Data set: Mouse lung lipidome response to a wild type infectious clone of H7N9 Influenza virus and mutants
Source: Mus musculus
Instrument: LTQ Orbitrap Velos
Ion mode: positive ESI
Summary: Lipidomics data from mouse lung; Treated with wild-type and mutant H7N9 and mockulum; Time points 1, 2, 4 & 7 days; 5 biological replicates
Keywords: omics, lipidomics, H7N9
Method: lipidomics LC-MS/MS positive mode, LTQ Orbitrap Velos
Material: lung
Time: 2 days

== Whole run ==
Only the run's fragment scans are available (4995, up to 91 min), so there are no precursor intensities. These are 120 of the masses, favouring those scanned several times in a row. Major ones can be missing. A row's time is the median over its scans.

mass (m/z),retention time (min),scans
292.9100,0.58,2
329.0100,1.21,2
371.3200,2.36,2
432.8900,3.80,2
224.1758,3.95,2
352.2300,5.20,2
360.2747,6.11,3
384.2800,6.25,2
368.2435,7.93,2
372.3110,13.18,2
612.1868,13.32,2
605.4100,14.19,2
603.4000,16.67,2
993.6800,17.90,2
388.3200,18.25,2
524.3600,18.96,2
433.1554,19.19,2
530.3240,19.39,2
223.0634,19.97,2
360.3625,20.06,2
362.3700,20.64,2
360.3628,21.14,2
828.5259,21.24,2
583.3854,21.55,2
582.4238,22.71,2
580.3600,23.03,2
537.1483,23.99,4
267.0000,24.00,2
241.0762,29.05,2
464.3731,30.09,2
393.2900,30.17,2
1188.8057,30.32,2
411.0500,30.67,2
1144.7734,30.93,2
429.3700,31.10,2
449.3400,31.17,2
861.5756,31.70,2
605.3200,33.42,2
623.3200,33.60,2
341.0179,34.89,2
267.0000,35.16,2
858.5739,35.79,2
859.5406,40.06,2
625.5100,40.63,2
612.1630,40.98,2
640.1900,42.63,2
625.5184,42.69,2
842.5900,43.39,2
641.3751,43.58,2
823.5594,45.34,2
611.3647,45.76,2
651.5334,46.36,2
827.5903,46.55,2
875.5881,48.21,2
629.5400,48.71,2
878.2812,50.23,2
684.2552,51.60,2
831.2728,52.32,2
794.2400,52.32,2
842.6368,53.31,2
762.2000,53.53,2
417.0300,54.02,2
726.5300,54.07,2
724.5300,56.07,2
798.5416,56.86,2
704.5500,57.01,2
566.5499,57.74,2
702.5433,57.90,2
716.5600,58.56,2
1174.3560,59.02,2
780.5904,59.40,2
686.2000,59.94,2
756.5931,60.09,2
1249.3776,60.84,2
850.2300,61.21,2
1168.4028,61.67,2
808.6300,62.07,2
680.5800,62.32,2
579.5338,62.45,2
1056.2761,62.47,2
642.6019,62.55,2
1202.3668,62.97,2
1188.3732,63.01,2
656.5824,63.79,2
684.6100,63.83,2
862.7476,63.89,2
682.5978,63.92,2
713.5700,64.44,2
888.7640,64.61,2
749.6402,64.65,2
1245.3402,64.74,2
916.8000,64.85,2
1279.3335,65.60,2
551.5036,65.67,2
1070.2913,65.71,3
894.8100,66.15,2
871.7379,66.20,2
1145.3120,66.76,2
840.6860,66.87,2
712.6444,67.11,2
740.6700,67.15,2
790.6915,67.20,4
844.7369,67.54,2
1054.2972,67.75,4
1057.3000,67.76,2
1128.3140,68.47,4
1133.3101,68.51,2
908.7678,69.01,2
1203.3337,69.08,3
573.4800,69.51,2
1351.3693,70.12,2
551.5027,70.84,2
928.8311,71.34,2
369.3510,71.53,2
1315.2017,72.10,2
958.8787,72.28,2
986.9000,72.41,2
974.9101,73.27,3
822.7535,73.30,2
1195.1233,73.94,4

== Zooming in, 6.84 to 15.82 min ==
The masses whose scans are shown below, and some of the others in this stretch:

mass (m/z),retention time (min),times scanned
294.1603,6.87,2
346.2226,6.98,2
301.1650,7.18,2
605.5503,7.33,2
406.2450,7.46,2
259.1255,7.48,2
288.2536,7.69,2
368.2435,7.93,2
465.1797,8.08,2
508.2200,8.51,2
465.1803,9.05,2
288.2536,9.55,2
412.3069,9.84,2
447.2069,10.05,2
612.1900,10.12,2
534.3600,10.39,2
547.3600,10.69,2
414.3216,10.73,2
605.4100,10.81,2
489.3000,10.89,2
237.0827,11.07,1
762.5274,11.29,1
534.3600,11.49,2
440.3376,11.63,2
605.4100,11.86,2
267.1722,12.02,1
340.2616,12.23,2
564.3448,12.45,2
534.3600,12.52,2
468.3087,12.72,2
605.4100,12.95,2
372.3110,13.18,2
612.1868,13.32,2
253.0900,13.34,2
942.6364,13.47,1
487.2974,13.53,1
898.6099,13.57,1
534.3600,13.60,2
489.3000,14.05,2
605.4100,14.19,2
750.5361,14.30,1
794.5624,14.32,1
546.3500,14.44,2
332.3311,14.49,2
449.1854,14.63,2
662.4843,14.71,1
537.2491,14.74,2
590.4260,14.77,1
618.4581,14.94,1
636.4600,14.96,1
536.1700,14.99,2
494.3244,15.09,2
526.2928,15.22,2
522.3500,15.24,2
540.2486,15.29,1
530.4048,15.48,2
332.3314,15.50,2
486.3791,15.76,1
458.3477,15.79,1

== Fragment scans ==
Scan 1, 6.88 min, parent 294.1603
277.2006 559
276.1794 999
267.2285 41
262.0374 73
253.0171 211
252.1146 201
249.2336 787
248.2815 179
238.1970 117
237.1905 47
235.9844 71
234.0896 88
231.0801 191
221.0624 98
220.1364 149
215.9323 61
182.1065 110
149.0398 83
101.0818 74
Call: Precursor loses C3H6 to 252.1146. Small ions: 101.0818 C3H9N4+. No confident formula. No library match.

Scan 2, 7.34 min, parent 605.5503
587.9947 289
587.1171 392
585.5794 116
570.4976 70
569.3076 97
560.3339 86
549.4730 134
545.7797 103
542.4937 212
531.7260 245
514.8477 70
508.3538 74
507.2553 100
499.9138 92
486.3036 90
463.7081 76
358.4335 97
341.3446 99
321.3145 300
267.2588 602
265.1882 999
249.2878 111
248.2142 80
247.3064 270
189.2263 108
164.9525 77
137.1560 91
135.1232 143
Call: Composition C39H73O4+; not identified further. A better scan would help confirm this.

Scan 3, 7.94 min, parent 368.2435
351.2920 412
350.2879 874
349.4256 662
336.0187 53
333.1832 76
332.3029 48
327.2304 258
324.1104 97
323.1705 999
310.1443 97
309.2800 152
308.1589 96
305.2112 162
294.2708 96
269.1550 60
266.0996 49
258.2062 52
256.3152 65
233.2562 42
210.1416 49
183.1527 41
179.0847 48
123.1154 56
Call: Ion formula probably C20H34NO5+. Some main peaks are unassigned, so the spectrum may be mixed.

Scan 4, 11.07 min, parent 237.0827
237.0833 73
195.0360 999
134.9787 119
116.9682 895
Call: Likely inorganic or metal-containing ion.

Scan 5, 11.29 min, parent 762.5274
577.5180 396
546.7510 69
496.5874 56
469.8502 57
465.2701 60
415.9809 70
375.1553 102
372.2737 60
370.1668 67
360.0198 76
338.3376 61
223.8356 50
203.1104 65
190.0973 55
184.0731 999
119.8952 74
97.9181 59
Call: Fragments are those of a phosphatidylserine. Mass fits PS 34:1, C40H76NO10P, as [M+H]+.
Fragment ions:
  370.1668 = C21H24NO5+
  372.2737 = C20H38NO5+
  577.5180 = C37H69O4+

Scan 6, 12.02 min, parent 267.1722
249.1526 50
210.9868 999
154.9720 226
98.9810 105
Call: Ion formula probably C12H28O4P+. Some main peaks are unassigned, so the spectrum may be mixed.

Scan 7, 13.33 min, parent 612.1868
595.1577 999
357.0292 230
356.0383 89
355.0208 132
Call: Likely siloxane background ion. A better scan would help confirm this.

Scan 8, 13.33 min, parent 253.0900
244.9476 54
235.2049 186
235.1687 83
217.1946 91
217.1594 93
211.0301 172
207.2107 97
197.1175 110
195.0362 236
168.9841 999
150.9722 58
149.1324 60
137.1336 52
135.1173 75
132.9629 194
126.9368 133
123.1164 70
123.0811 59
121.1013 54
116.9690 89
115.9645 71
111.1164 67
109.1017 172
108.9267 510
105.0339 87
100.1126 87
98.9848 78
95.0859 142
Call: Small ions: 149.1324 C11H17+, 135.1173 C10H15+, 123.1164 C9H15+, 123.0811 C8H11O+, 121.1013 C9H13+, 111.1164 C8H15+, 109.1017 C8H13+, 95.0859 C7H11+. No confident formula. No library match.

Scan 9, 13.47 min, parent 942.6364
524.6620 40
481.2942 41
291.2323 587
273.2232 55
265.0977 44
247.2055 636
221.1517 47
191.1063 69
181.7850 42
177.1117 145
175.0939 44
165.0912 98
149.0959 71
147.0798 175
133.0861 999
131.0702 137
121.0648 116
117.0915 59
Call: Tentatively CCCCCCCCCc1ccc(OCCOCCOCCOCCOCCOCCOCCOCCOCCOCCOCCOCCOCCOCCOCCOCCO)cc1 or a related isomer (C47H88O17, [M+NH4]+).
Fragment ions:
  117.0915 = C6H13O2+
  121.0648 = C8H9O+
  131.0702 = C6H11O3+
  133.0861 = C6H13O3+
  147.0798 = C10H11O+
  149.0959 = C10H13O+
  165.0912 = C10H13O2+
  177.1117 = C8H17O4+
  191.1063 = C12H15O2+
  247.2055 = C17H27O+
  291.2323 = C19H31O2+
  481.2942 = C30H41O5+
Structure candidates for C47H88O17 [M+NH4]+, most likely first:
  CCCCCCCCCc1ccc(OCCOCCOCCOCCOCCOCCOCCOCCOCCOCCOCCOCCOCCOCCOCCOCCO)cc1, p=0.13
  CCCCCC(C)(CC)c1ccc(OCCOCCOCCOCCOCCOCCOCCOCCOCCOCCOCCOCCOCCOCCOCCOCCO)cc1, p=0.05
  CCCCCCC(C)(C)c1ccc(OCCOCCOCCOCCOCCOCCOCCOCCOCCOCCOCCOCCOCCOCCOCCOCCO)cc1, p=0.04
  CCCC(C)(CC(C)C)c1ccc(OCCOCCOCCOCCOCCOCCOCCOCCOCCOCCOCCOCCOCCOCCOCCOCCO)cc1, p=0.03
  other, p=0.75

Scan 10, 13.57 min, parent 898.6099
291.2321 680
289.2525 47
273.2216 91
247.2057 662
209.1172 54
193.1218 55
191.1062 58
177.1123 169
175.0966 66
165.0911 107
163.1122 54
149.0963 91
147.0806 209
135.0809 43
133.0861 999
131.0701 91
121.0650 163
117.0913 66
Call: Tentatively CCCCCCCCCc1ccc(OCCOCCOCCOCCOCCOCCOCCOCCOCCOCCOCCOCCOCCOCCOCCO)cc1 or a related isomer (C45H84O16, [M+NH4]+).
Fragment ions:
  117.0913 = C6H13O2+
  121.0650 = C8H9O+
  131.0701 = C6H11O3+
  133.0861 = C6H13O3+
  135.0809 = C9H11O+
  147.0806 = C10H11O+
  149.0963 = C10H13O+
  163.1122 = C11H15O+
  165.0911 = C10H13O2+
  175.0966 = C8H15O4+
  177.1123 = C8H17O4+
  191.1062 = C12H15O2+
  193.1218 = C12H17O2+
  209.1172 = C12H17O3+
  247.2057 = C17H27O+
  273.2216 = C19H29O+
  289.2525 = C20H33O+
  291.2321 = C19H31O2+
Structure candidates for C45H84O16 [M+NH4]+, most likely first:
  CCCCCCCCCc1ccc(OCCOCCOCCOCCOCCOCCOCCOCCOCCOCCOCCOCCOCCOCCOCCO)cc1, p=0.13
  CCCCCC(C)(CC)c1ccc(OCCOCCOCCOCCOCCOCCOCCOCCOCCOCCOCCOCCOCCOCCOCCO)cc1, p=0.04
  other, p=0.83

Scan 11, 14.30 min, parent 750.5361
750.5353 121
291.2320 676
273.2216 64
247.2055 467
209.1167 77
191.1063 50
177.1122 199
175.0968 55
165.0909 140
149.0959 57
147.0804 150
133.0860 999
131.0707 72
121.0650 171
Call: Formula candidates: C39H76NO12+ 0.65. Assuming C39H76NO12+: assigned product ions: 291.2320 C19H31O2+, 273.2216 C19H29O+, 247.2055 C17H27O+, 209.1167 C12H17O3+, 191.1063 C12H15O2+, 177.1122 C8H17O4+, 175.0968 C8H15O4+, 165.0909 C10H13O2+, 149.0959 C10H13O+, 147.0804 C10H11O+, 133.0860 C6H13O3+, 131.0707 C6H11O3+, 121.0650 C8H9O+. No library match.

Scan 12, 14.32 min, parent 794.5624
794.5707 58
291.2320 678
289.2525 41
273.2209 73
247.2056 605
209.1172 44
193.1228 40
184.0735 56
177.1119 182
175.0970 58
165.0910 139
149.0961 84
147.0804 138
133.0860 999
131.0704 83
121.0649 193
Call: Small ions: 133.0860 C6H13O3+, 131.0704 C6H11O3+, 121.0649 C8H9O+. Often a marker: 133.0860 (polyethylene glycol unit); isomers are possible. No confident formula. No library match.

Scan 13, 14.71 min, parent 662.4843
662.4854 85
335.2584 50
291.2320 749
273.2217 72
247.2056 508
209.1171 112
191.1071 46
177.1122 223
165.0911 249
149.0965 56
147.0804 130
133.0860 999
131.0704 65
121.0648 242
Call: Likely formula C35H64O10 ([M+NH4]+, ion C35H68NO10+).
Fragment ions:
  121.0648 = C8H9O+
  131.0704 = C6H11O3+
  147.0804 = C10H11O+
  149.0965 = C10H13O+
  165.0911 = C10H13O2+
  191.1071 = C12H15O2+
  209.1171 = C12H17O3+
  247.2056 = C17H27O+
  273.2217 = C19H29O+
  291.2320 = C19H31O2+
  335.2584 = C21H35O3+
  662.4854 = precursor
Structure candidates for C35H64O10 [M+NH4]+, most likely first:
  CCCCCCCCCc1ccc(OCCOCCOCCOCCOCCOCCOCCOCCOCCOCC)cc1, p=0.18
  CCCCCCCCCCCc1ccc(OCCOCCOCCOCCOCCOCCOCCOCCOCCO)cc1 (in silico), p=0.04
  other, p=0.78

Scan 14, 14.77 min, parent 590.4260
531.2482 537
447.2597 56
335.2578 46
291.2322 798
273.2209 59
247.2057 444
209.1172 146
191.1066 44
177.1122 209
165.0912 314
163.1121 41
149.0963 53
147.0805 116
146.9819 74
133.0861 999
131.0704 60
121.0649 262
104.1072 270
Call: Composition C31H60NO9+; not identified further.
Fragment ions:
  121.0649 = C8H9O+
  131.0704 = C6H11O3+
  147.0805 = C10H11O+
  149.0963 = C10H13O+
  163.1121 = C11H15O+
  165.0912 = C10H13O2+
  191.1066 = C12H15O2+
  209.1172 = C12H17O3+
  247.2057 = C17H27O+
  273.2209 = C19H29O+
  291.2322 = C19H31O2+
  447.2597 = C22H39O9+

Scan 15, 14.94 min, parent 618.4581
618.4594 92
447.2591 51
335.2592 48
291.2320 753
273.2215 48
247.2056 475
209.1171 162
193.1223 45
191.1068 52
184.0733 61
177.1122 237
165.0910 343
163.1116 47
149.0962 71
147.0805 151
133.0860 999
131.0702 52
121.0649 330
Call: Formula candidates: C33H64NO9+ 0.55. The first would be C33H60O9 as [M+NH4]+. Assuming C33H64NO9+: fragment formulas: 447.2591 C22H39O9+, 335.2592 C21H35O3+, 291.2320 C19H31O2+, 273.2215 C19H29O+, 247.2056 C17H27O+, 209.1171 C12H17O3+, 193.1223 C12H17O2+, 191.1068 C12H15O2+, 165.0910 C10H13O2+, 163.1116 C11H15O+, 149.0962 C10H13O+, 147.0805 C10H11O+, 131.0702 C6H11O3+, 121.0649 C8H9O+. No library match.

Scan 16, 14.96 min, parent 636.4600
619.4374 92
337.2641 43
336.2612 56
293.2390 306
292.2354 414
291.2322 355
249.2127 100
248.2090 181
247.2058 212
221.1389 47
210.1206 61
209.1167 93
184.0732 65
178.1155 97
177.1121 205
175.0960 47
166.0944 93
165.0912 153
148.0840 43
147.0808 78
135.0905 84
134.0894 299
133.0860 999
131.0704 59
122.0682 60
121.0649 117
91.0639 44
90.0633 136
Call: Small ions: 133.0860 C6H13O3+, 131.0704 C6H11O3+, 121.0649 C8H9O+. Often a marker: 133.0860 (polyethylene glycol unit); isomers are possible. No confident formula. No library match.

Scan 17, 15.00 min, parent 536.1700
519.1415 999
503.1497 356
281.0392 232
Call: Formula candidates: C24H30N3O9S+ 0.51; C21H28F2N3O11+ 0.14. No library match.

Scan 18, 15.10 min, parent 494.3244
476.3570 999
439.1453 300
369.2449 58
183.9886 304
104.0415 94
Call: Ion formula probably C24H49NO7P+. Some main peaks are unassigned, so the spectrum may be mixed.

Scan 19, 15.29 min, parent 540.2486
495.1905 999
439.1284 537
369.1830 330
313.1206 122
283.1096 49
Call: Precursor loses C2H7N to 495.1905. Formula candidates: C23H44NO9P2+ 0.12. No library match.

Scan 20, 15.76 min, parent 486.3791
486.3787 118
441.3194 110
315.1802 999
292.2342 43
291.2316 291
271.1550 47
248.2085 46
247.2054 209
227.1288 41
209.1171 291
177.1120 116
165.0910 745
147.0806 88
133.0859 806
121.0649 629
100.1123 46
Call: Likely formula C27H48O6 ([M+NH4]+, ion C27H52NO6+).
Fragment ions:
  121.0649 = C8H9O+
  147.0806 = C10H11O+
  165.0910 = C10H13O2+
  209.1171 = C12H17O3+
  227.1288 = C12H19O4+
  247.2054 = C17H27O+
  271.1550 = C14H23O5+
  315.1802 = C16H27O6+
  486.3787 = precursor

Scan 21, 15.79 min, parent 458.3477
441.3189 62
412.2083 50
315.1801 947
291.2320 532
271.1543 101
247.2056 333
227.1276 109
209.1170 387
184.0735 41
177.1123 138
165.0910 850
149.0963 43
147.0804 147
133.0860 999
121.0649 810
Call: Tentatively CCCCCCC(C)(C)c1ccc(OCCOCCOCCOCCOCCO)cc1 or a related isomer (C25H44O6, [M+NH4]+).
Fragment ions:
  121.0649 = C8H9O+
  147.0804 = C10H11O+
  149.0963 = C10H13O+
  165.0910 = C10H13O2+
  209.1170 = C12H17O3+
  227.1276 = C12H19O4+
  247.2056 = C17H27O+
  271.1543 = C14H23O5+
  315.1801 = C16H27O6+
Structure candidates for C25H44O6 [M+NH4]+, most likely first:
  CCCCCCC(C)(C)c1ccc(OCCOCCOCCOCCOCCO)cc1, p=0.26
  CCCCCCCCCc1ccc(OCCOCCOCCOCCOCCO)cc1, p=0.11
  CCCCCC(C)(CC)c1ccc(OCCOCCOCCOCCOCCO)cc1, p=0.04
  CCC(C)CCC(CC)c1ccc(OCCOCCOCCOCCOCCO)cc1, p=0.04
  other, p=0.55

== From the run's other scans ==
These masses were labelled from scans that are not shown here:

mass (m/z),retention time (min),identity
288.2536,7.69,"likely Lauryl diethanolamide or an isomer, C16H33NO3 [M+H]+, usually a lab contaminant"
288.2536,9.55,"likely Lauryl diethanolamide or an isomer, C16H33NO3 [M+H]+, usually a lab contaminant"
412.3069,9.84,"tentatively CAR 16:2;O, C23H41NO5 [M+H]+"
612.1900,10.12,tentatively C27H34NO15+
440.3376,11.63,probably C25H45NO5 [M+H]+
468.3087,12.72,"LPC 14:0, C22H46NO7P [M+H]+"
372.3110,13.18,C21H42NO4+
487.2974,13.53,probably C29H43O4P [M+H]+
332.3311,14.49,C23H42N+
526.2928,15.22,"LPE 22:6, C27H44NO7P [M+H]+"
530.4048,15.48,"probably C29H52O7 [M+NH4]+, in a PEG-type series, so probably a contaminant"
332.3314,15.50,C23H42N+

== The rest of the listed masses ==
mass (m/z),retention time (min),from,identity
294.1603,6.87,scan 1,unknown
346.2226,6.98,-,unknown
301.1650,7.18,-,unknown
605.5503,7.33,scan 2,probably C39H73O4+
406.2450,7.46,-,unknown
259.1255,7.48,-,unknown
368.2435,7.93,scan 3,tentatively C20H34NO5+ (the spectrum may be mixed)
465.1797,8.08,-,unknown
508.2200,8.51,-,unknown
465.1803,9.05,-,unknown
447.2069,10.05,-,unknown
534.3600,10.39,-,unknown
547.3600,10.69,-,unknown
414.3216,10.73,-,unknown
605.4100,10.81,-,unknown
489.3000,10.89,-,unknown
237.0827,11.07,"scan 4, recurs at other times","probably an inorganic or metal-containing ion (perhaps background, or a peak's tail)"
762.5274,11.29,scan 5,"PS 34:1, C40H76NO10P [M+H]+"
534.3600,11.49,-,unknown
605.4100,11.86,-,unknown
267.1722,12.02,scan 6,tentatively C12H28O4P+ (the spectrum may be mixed)
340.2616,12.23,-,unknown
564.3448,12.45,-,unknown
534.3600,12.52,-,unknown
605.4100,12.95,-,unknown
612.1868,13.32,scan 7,probably a siloxane background ion
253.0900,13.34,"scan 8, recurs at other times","unknown (perhaps background, or a peak's tail)"
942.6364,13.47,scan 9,"tentatively CCCCCCCCCc1ccc(OCCOCCOCCOCCOCCOCCOCCOCCOCCOCCOCCOCCOCCOCCOCCOCCO)cc1 or an isomer, C47H88O17 [M+NH4]+, usually a lab contaminant"
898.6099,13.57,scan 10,"tentatively CCCCCCCCCc1ccc(OCCOCCOCCOCCOCCOCCOCCOCCOCCOCCOCCOCCOCCOCCOCCO)cc1 or an isomer, C45H84O16 [M+NH4]+, usually a lab contaminant"
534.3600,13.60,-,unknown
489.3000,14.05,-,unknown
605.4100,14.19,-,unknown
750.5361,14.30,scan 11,unknown
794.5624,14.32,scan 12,unknown
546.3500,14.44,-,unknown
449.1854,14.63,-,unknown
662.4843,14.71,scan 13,probably C35H64O10 [M+NH4]+
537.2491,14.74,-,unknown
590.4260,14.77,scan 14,C31H60NO9+
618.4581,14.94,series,"likely an ethoxylated polymer, one of a series with steps of C2H4O"
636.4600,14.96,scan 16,unknown
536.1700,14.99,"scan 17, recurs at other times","unknown (perhaps background, or a peak's tail)"
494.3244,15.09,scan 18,tentatively C24H49NO7P+ (the spectrum may be mixed)
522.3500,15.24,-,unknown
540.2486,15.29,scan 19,unknown
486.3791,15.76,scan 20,"probably C27H48O6 [M+NH4]+, in a PEG-type series, so probably a contaminant"
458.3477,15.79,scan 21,"tentatively CCCCCCC(C)(C)c1ccc(OCCOCCOCCOCCOCCO)cc1 or an isomer, C25H44O6 [M+NH4]+, usually a lab contaminant"